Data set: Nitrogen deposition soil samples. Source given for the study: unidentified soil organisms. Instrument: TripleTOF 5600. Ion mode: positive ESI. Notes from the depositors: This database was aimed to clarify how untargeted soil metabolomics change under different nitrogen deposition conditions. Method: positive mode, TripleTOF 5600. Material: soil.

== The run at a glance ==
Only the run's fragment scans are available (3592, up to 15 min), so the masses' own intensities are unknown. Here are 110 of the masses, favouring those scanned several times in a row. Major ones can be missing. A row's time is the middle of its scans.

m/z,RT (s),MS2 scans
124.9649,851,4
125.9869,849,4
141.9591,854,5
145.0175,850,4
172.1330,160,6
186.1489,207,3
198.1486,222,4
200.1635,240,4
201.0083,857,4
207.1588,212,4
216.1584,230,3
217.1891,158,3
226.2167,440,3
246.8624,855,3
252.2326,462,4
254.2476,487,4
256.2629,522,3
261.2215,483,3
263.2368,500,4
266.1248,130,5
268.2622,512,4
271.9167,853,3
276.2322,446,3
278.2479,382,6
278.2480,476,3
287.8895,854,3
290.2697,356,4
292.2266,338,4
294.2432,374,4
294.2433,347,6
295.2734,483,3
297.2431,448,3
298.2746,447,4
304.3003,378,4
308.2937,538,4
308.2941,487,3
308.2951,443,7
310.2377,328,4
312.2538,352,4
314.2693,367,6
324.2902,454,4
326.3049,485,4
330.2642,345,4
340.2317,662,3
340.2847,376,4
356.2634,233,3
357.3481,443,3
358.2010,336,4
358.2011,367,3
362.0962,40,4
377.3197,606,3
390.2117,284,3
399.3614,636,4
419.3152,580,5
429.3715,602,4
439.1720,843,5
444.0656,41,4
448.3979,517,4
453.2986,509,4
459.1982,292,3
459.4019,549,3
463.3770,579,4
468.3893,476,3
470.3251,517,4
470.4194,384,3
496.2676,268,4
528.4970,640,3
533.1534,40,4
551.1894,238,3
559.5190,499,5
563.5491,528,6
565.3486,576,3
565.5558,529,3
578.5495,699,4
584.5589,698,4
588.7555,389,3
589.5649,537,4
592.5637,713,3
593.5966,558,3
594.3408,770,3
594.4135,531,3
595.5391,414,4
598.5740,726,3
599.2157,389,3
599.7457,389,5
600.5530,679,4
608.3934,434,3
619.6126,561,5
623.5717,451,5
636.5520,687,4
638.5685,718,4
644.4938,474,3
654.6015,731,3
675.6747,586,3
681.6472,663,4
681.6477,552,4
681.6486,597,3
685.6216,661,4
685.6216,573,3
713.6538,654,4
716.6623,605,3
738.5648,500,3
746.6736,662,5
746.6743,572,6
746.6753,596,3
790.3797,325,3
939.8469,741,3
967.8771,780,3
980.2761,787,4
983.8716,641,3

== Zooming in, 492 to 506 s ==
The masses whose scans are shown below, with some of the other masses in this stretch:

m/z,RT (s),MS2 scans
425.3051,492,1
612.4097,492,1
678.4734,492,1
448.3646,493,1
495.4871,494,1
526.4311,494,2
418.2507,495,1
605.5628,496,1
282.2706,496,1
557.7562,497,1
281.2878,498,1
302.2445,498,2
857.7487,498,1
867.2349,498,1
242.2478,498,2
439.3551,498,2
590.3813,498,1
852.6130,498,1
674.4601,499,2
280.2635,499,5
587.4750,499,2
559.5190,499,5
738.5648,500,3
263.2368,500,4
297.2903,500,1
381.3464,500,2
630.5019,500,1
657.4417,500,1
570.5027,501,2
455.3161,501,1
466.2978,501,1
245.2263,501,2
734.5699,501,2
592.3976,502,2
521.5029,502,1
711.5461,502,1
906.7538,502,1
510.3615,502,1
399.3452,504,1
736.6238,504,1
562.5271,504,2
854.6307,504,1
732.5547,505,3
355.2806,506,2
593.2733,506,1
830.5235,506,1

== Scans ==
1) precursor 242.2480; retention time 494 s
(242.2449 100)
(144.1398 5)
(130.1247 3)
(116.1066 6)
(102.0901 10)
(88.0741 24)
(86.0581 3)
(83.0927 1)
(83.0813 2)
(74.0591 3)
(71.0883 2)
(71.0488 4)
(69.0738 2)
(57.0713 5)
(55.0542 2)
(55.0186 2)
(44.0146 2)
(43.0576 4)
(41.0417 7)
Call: Small ions: 144.1398 C8H18NO+, 74.0591 C3H8NO+, 57.0713 C4H9+, 55.0542 C4H7+.

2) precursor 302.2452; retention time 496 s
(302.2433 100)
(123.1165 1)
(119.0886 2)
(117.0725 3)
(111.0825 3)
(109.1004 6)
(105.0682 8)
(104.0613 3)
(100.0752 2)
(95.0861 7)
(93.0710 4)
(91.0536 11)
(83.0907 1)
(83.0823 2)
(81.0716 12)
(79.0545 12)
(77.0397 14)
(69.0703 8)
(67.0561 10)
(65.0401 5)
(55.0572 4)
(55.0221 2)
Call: A weak lead: FA 18:2 amide, C18H33NO, [M+Na]+. Another ion of the same compound would help confirm this. Confidence 0.62.
Peaks:
- 65.0401 C5H5+
- 69.0703 C5H9+
- 77.0397 C6H5+
- 79.0545 C6H7+
- 91.0536 C7H7+
- 93.0710 C7H9+
- 95.0861 C7H11+
- 100.0752 C5H10NO+
- 109.1004 C8H13+
- 123.1165 C9H15+
- 302.2433 C18H33NNaO+ precursor

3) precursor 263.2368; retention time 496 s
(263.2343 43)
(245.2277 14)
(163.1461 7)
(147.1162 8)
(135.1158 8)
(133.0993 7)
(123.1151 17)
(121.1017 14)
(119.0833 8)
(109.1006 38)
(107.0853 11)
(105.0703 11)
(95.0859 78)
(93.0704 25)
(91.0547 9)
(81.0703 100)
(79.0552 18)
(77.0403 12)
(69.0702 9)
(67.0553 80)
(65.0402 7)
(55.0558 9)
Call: Ion formula C18H31O+; adduct and structure open. Confidence 1.00. Likely class: Fatty Acyls.
Peaks:
- 67.0553 C5H7+
- 69.0702 C5H9+
- 79.0552 C6H7+
- 81.0703 C6H9+
- 91.0547 C7H7+
- 93.0704 C7H9+
- 95.0859 C7H11+
- 105.0703 C8H9+
- 107.0853 C8H11+
- 109.1006 C8H13+
- 121.1017 C9H13+
- 135.1158 C10H15+
- 147.1162 C11H15+
- 245.2277 C18H29+
- 263.2343 C18H31O+ precursor

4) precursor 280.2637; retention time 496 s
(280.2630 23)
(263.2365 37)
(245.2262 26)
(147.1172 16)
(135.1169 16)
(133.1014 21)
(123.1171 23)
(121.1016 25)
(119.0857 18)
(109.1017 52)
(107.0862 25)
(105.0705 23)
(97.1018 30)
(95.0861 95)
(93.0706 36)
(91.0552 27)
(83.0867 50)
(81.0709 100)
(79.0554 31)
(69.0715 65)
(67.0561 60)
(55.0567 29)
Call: Ion formula C18H34NO+; adduct and structure open. Confidence 1.00. Likely class: Fatty Acyls.
Peaks:
- 79.0554 C6H7+
- 81.0709 C6H9+
- 83.0867 C6H11+
- 91.0552 C7H7+
- 93.0706 C7H9+
- 95.0861 C7H11+
- 97.1018 C7H13+
- 105.0705 C8H9+
- 107.0862 C8H11+
- 109.1017 C8H13+
- 119.0857 C9H11+
- 121.1016 C9H13+
- 123.1171 C9H15+
- 133.1014 C10H13+
- 135.1169 C10H15+
- 147.1172 C11H15+
- 245.2262 C18H29+
- 263.2365 C18H31O+
- 280.2630 C18H34NO+ precursor

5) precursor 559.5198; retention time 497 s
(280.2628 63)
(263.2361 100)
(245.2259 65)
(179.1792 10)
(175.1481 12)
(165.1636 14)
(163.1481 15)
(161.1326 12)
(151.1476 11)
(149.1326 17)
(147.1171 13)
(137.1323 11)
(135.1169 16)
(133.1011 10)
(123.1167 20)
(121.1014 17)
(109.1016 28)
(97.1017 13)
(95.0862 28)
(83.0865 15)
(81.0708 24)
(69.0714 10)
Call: Elutes with scan 2, and the two masses fit one molecule, C18H33NO, as [M+Na]+ there and [2M+H]+ here. So this ion is probably C36H67N2O2+.
Peaks:
- 81.0708 C6H9+
- 83.0865 C6H11+
- 95.0862 C7H11+
- 97.1017 C7H13+
- 109.1016 C8H13+
- 121.1014 C9H13+
- 123.1167 C9H15+
- 133.1011 C10H13+
- 135.1169 C10H15+
- 137.1323 C10H17+
- 147.1171 C11H15+
- 149.1326 C11H17+
- 151.1476 C11H19+
- 161.1326 C12H17+
- 163.1481 C12H19+
- 165.1636 C12H21+
- 175.1481 C13H19+
- 179.1792 C13H23+
- 245.2259 C18H29+
- 263.2361 C18H31O+
- 280.2628 C18H34NO+

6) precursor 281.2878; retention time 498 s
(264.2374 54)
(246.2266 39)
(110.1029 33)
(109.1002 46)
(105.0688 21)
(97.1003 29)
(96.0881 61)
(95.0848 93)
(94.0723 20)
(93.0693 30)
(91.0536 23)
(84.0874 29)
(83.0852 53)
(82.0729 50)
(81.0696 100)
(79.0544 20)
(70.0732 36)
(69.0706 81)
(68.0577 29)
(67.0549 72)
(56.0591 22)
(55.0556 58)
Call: Small ions: 79.0544 C6H7+, 69.0706 C5H9+, 67.0549 C5H7+, 55.0556 C4H7+.

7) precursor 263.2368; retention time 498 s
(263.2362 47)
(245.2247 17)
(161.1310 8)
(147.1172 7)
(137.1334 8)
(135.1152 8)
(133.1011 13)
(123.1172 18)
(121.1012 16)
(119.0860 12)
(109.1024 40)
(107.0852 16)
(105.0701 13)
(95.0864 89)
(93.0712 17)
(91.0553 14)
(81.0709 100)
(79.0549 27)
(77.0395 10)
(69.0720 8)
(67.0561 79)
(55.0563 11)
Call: Ion formula C18H31O+; adduct and structure open. Confidence 1.00. Likely class: Fatty Acyls.
Peaks:
- 77.0395 C6H5+
- 79.0549 C6H7+
- 81.0709 C6H9+
- 91.0553 C7H7+
- 93.0712 C7H9+
- 95.0864 C7H11+
- 105.0701 C8H9+
- 107.0852 C8H11+
- 109.1024 C8H13+
- 119.0860 C9H11+
- 121.1012 C9H13+
- 123.1172 C9H15+
- 133.1011 C10H13+
- 137.1334 C10H17+
- 147.1172 C11H15+
- 245.2247 C18H29+
- 263.2362 C18H31O+ precursor

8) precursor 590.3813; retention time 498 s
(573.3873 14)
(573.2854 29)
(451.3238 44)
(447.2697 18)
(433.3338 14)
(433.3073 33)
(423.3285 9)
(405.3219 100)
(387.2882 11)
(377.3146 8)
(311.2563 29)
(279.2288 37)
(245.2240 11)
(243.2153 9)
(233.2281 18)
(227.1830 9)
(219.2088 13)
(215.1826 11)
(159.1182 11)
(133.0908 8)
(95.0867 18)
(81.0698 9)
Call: Small ions: 95.0867 C7H11+.

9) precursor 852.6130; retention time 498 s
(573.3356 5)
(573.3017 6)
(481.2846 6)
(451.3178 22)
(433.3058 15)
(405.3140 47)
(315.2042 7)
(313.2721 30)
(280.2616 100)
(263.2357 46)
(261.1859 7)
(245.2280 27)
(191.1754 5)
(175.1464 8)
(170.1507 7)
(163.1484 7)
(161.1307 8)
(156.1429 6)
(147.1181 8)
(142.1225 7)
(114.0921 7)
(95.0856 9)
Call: Small ions: 163.1484 C12H19+, 95.0856 C7H11+.

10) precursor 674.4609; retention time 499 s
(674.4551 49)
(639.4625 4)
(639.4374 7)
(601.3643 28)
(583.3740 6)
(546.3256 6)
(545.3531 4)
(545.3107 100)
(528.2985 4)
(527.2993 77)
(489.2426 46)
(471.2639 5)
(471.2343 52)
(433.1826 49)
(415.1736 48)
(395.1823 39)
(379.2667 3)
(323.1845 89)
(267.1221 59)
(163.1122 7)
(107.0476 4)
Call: Likely CC(C)(C)c1cc(CCC(=O)OCC(CO)(CO)COC(=O)CCc2cc(C(C)(C)C)c(O)c(C(C)(C)C)c2)cc(C(C)(C)C)c1O (C39H60O8, [M+NH4]+). Confidence 0.72. Likely class: Benzene and substituted derivatives. This scan alone may not settle the call.
Peaks:
- 163.1122 C11H15O+
- 267.1221 C14H19O5+
- 323.1845 C18H27O5+
- 433.1826 C23H29O8+
- 545.3107 C31H45O8+
- 674.4551 C39H64NO8+ precursor
Chance of each structure for C39H60O8 [M+NH4]+:
- CC(C)(C)c1cc(CCC(=O)OCC(CO)(CO)COC(=O)CCc2cc(C(C)(C)C)c(O)c(C(C)(C)C)c2)cc(C(C)(C)C)c1O, p=0.72
- not listed, p=0.28

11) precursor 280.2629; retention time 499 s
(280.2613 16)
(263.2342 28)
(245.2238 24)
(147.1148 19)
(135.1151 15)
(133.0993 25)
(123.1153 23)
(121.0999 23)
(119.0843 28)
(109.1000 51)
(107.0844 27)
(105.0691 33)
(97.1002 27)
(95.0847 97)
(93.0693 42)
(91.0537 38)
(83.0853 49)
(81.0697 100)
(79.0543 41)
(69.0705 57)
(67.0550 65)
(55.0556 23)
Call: Ion formula C18H34NO+; adduct and structure open. Confidence 1.00. Likely class: Fatty Acyls.
Peaks:
- 55.0556 C4H7+
- 67.0550 C5H7+
- 69.0705 C5H9+
- 79.0543 C6H7+
- 81.0697 C6H9+
- 83.0853 C6H11+
- 91.0537 C7H7+
- 93.0693 C7H9+
- 95.0847 C7H11+
- 97.1002 C7H13+
- 105.0691 C8H9+
- 107.0844 C8H11+
- 109.1000 C8H13+
- 119.0843 C9H11+
- 121.0999 C9H13+
- 280.2613 C18H34NO+ precursor

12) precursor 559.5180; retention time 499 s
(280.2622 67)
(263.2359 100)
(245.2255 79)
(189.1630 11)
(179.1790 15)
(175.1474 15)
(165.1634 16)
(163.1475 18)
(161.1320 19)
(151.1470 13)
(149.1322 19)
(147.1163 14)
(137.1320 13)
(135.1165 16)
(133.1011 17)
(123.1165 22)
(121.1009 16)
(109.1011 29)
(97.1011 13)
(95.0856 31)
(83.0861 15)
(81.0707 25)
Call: Elutes with scan 2, and the two masses fit one molecule, C18H33NO, as [M+Na]+ there and [2M+H]+ here. So this ion is probably C36H67N2O2+.
Peaks:
- 81.0707 C6H9+
- 83.0861 C6H11+
- 95.0856 C7H11+
- 97.1011 C7H13+
- 109.1011 C8H13+
- 121.1009 C9H13+
- 123.1165 C9H15+
- 133.1011 C10H13+
- 135.1165 C10H15+
- 137.1320 C10H17+
- 147.1163 C11H15+
- 149.1322 C11H17+
- 151.1470 C11H19+
- 161.1320 C12H17+
- 163.1475 C12H19+
- 165.1634 C12H21+
- 175.1474 C13H19+
- 179.1790 C13H23+
- 189.1630 C14H21+
- 245.2255 C18H29+
- 263.2359 C18H31O+
- 280.2622 C18H34NO+

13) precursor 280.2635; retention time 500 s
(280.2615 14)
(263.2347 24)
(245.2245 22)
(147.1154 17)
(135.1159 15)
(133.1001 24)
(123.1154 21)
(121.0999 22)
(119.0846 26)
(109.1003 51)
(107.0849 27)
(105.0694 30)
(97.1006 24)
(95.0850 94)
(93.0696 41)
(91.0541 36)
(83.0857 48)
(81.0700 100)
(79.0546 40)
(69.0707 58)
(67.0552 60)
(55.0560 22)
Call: Ion formula C18H34NO+; adduct and structure open. Confidence 1.00. Likely class: Fatty Acyls.
Peaks:
- 67.0552 C5H7+
- 69.0707 C5H9+
- 79.0546 C6H7+
- 81.0700 C6H9+
- 83.0857 C6H11+
- 91.0541 C7H7+
- 93.0696 C7H9+
- 95.0850 C7H11+
- 97.1006 C7H13+
- 105.0694 C8H9+
- 107.0849 C8H11+
- 109.1003 C8H13+
- 119.0846 C9H11+
- 121.0999 C9H13+
- 123.1154 C9H15+
- 133.1001 C10H13+
- 135.1159 C10H15+
- 147.1154 C11H15+
- 245.2245 C18H29+
- 263.2347 C18H31O+
- 280.2615 C18H34NO+ precursor

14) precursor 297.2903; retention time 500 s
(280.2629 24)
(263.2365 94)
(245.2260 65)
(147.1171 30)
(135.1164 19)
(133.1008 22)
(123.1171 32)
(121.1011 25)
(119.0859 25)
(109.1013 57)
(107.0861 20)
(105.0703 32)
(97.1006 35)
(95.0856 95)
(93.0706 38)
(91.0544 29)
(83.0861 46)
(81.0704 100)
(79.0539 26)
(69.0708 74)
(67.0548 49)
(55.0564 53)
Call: Elutes with scan 2, and the two masses fit one molecule, C18H33NO, as [M+Na]+ there and [M+NH4]+ here. The ion is then C18H37N2O+.
Peaks:
- 67.0548 C5H7+
- 69.0708 C5H9+
- 79.0539 C6H7+
- 81.0704 C6H9+
- 83.0861 C6H11+
- 91.0544 C7H7+
- 93.0706 C7H9+
- 95.0856 C7H11+
- 97.1006 C7H13+
- 105.0703 C8H9+
- 107.0861 C8H11+
- 109.1013 C8H13+
- 119.0859 C9H11+
- 121.1011 C9H13+
- 123.1171 C9H15+
- 133.1008 C10H13+
- 135.1164 C10H15+
- 147.1171 C11H15+
- 280.2629 C18H34NO+

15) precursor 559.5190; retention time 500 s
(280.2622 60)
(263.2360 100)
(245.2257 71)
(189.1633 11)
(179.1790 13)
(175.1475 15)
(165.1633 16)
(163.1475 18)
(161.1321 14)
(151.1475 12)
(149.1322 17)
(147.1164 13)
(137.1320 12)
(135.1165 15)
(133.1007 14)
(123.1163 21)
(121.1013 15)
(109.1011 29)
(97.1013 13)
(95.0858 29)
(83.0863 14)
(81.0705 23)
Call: Appears at about the same time as scan 2, and the two masses fit one molecule, C18H33NO, as [M+Na]+ there and [2M+H]+ here. So this ion is probably C36H67N2O2+.
Peaks:
- 81.0705 C6H9+
- 83.0863 C6H11+
- 95.0858 C7H11+
- 97.1013 C7H13+
- 109.1011 C8H13+
- 121.1013 C9H13+
- 123.1163 C9H15+
- 133.1007 C10H13+
- 135.1165 C10H15+
- 137.1320 C10H17+
- 147.1164 C11H15+
- 149.1322 C11H17+
- 151.1475 C11H19+
- 161.1321 C12H17+
- 163.1475 C12H19+
- 165.1633 C12H21+
- 175.1475 C13H19+
- 179.1790 C13H23+
- 189.1633 C14H21+
- 245.2257 C18H29+
- 263.2360 C18H31O+
- 280.2622 C18H34NO+

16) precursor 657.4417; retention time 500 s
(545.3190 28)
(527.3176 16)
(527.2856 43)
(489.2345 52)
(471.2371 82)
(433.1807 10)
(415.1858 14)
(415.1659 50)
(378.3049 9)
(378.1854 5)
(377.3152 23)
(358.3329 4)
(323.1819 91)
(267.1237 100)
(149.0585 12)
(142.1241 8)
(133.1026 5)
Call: Best ion formula, uncertain: C39H61O8+. Another ion of the same compound would help confirm this. Confidence 0.67.
Peaks:
- 133.1026 C10H13+
- 149.0585 C9H9O2+
- 267.1237 C14H19O5+
- 323.1819 C25H23+
- 471.2371 C27H35O7+

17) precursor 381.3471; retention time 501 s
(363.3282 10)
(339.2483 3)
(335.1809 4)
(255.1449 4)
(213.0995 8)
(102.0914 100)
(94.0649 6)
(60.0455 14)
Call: Tentative formulas, best first: C23H45N2O2+ 0.56. If right, neutral C23H44N2O2, [M+H]+. If C23H45N2O2+: fragments: 102.0914 C5H12NO+, 94.0649 C6H8N+, 60.0455 C2H6NO+.

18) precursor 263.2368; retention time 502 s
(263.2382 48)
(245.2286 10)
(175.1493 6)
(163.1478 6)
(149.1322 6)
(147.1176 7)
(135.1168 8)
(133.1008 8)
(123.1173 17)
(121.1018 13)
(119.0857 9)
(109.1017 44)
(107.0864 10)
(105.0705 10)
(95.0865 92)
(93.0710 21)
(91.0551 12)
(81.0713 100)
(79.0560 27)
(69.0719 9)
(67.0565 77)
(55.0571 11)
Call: Ion formula C18H31O+; adduct and structure open. Confidence 1.00. Likely class: Fatty Acyls.
Peaks:
- 81.0713 C6H9+
- 91.0551 C7H7+
- 93.0710 C7H9+
- 95.0865 C7H11+
- 105.0705 C8H9+
- 107.0864 C8H11+
- 109.1017 C8H13+
- 119.0857 C9H11+
- 121.1018 C9H13+
- 123.1173 C9H15+
- 133.1008 C10H13+
- 135.1168 C10H15+
- 147.1176 C11H15+
- 149.1322 C11H17+
- 163.1478 C12H19+
- 175.1493 C13H19+
- 245.2286 C18H29+
- 263.2382 C18H31O+ precursor

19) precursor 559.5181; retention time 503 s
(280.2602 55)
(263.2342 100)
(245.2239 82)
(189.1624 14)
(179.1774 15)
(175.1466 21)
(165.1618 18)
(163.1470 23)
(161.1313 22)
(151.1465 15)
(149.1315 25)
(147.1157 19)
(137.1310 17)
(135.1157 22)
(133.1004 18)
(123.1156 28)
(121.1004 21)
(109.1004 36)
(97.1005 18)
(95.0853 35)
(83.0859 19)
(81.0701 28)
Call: Appears at about the same time as scan 2, and the two masses fit one molecule, C18H33NO, as [M+Na]+ there and [2M+H]+ here. The ion is then C36H67N2O2+.
Peaks:
- 81.0701 C6H9+
- 83.0859 C6H11+
- 95.0853 C7H11+
- 97.1005 C7H13+
- 109.1004 C8H13+
- 121.1004 C9H13+
- 123.1156 C9H15+
- 133.1004 C10H13+
- 135.1157 C10H15+
- 147.1157 C11H15+
- 149.1315 C11H17+
- 161.1313 C12H17+
- 163.1470 C12H19+
- 175.1466 C13H19+
- 189.1624 C14H21+
- 245.2239 C13H29N2O2+

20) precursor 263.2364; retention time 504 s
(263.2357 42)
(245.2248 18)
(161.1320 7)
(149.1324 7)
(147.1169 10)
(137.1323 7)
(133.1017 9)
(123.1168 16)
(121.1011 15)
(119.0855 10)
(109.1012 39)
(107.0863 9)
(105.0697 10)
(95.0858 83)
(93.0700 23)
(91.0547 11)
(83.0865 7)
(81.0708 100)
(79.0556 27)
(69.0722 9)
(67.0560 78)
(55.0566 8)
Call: Ion formula C18H31O+; adduct and structure open. Confidence 1.00. Likely class: Fatty Acyls.
Peaks:
- 79.0556 C6H7+
- 81.0708 C6H9+
- 83.0865 C6H11+
- 91.0547 C7H7+
- 93.0700 C7H9+
- 95.0858 C7H11+
- 105.0697 C8H9+
- 107.0863 C8H11+
- 109.1012 C8H13+
- 119.0855 C9H11+
- 121.1011 C9H13+
- 123.1168 C9H15+
- 133.1017 C10H13+
- 137.1323 C10H17+
- 147.1169 C11H15+
- 149.1324 C11H17+
- 161.1320 C12H17+
- 245.2248 C18H29+
- 263.2357 C18H31O+ precursor

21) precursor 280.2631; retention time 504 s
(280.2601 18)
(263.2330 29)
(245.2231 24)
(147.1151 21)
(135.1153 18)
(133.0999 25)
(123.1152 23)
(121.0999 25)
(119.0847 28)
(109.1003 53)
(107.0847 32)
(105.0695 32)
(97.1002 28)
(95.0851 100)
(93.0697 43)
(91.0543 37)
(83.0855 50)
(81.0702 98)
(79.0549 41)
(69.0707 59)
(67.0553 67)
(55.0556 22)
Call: Ion formula C18H34NO+; adduct and structure open. Confidence 1.00. Likely class: Fatty Acyls.
Peaks:
- 55.0556 C4H7+
- 67.0553 C5H7+
- 69.0707 C5H9+
- 79.0549 C6H7+
- 81.0702 C6H9+
- 83.0855 C6H11+
- 91.0543 C7H7+
- 93.0697 C7H9+
- 95.0851 C7H11+
- 97.1002 C7H13+
- 105.0695 C8H9+
- 107.0847 C8H11+
- 109.1003 C8H13+
- 119.0847 C9H11+
- 121.0999 C9H13+
- 133.0999 C10H13+
- 135.1153 C10H15+

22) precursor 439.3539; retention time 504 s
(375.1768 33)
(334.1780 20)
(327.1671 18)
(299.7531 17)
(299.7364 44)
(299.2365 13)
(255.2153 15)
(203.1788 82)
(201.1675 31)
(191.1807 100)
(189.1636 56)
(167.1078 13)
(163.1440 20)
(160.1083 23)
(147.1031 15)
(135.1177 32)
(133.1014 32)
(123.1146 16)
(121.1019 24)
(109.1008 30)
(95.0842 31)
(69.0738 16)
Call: Small ions: 135.1177 C10H15+, 133.1014 C10H13+, 121.1019 C9H13+. Tentative formulas, best first: C25H47N2O4+ 0.19.

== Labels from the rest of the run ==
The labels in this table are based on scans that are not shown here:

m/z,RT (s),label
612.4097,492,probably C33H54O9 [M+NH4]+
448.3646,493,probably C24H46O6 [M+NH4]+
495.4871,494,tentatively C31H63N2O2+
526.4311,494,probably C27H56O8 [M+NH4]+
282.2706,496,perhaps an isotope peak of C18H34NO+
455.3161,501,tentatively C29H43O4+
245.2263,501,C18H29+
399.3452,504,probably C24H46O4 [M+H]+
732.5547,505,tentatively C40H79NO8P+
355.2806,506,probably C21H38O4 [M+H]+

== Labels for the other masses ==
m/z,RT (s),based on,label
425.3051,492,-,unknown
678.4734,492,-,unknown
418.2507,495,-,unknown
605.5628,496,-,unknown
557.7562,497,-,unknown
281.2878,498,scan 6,unknown
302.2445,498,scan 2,"tentatively FA 18:2 amide, C18H33NO [M+Na]+"
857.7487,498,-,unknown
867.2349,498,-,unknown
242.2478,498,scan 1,unknown
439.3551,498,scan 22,unknown
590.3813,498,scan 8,unknown
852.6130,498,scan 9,unknown
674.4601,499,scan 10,"likely CC(C)(C)c1cc(CCC(=O)OCC(CO)(CO)COC(=O)CCc2cc(C(C)(C)C)c(O)c(C(C)(C)C)c2)cc(C(C)(C)C)c1O, C39H60O8 [M+NH4]+, usually a lab contaminant"
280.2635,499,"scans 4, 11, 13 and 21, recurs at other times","C18H34NO+ (perhaps background, or a peak's tail)"
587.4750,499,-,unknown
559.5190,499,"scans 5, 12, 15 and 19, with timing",probably [2M+H]+ of the molecule that gives 302.2445 (tentatively FA 18:2 amide)
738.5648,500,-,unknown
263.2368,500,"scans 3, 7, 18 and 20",C18H31O+
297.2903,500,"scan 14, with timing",probably [M+NH4]+ of the molecule that gives 302.2445 (tentatively FA 18:2 amide)
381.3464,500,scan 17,unknown
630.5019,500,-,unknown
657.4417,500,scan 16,tentatively C39H61O8+
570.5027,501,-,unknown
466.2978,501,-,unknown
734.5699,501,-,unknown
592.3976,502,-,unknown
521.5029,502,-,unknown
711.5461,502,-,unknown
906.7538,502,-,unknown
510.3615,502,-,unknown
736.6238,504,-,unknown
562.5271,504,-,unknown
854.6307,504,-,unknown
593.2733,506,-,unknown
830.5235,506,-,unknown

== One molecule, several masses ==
- At 498 s, 3 masses probably come from one molecule, tentatively FA 18:2 amide (C18H33NO): 302.2445 [M+Na]+, 297.2903 [M+NH4]+ and 559.5190 [2M+H]+.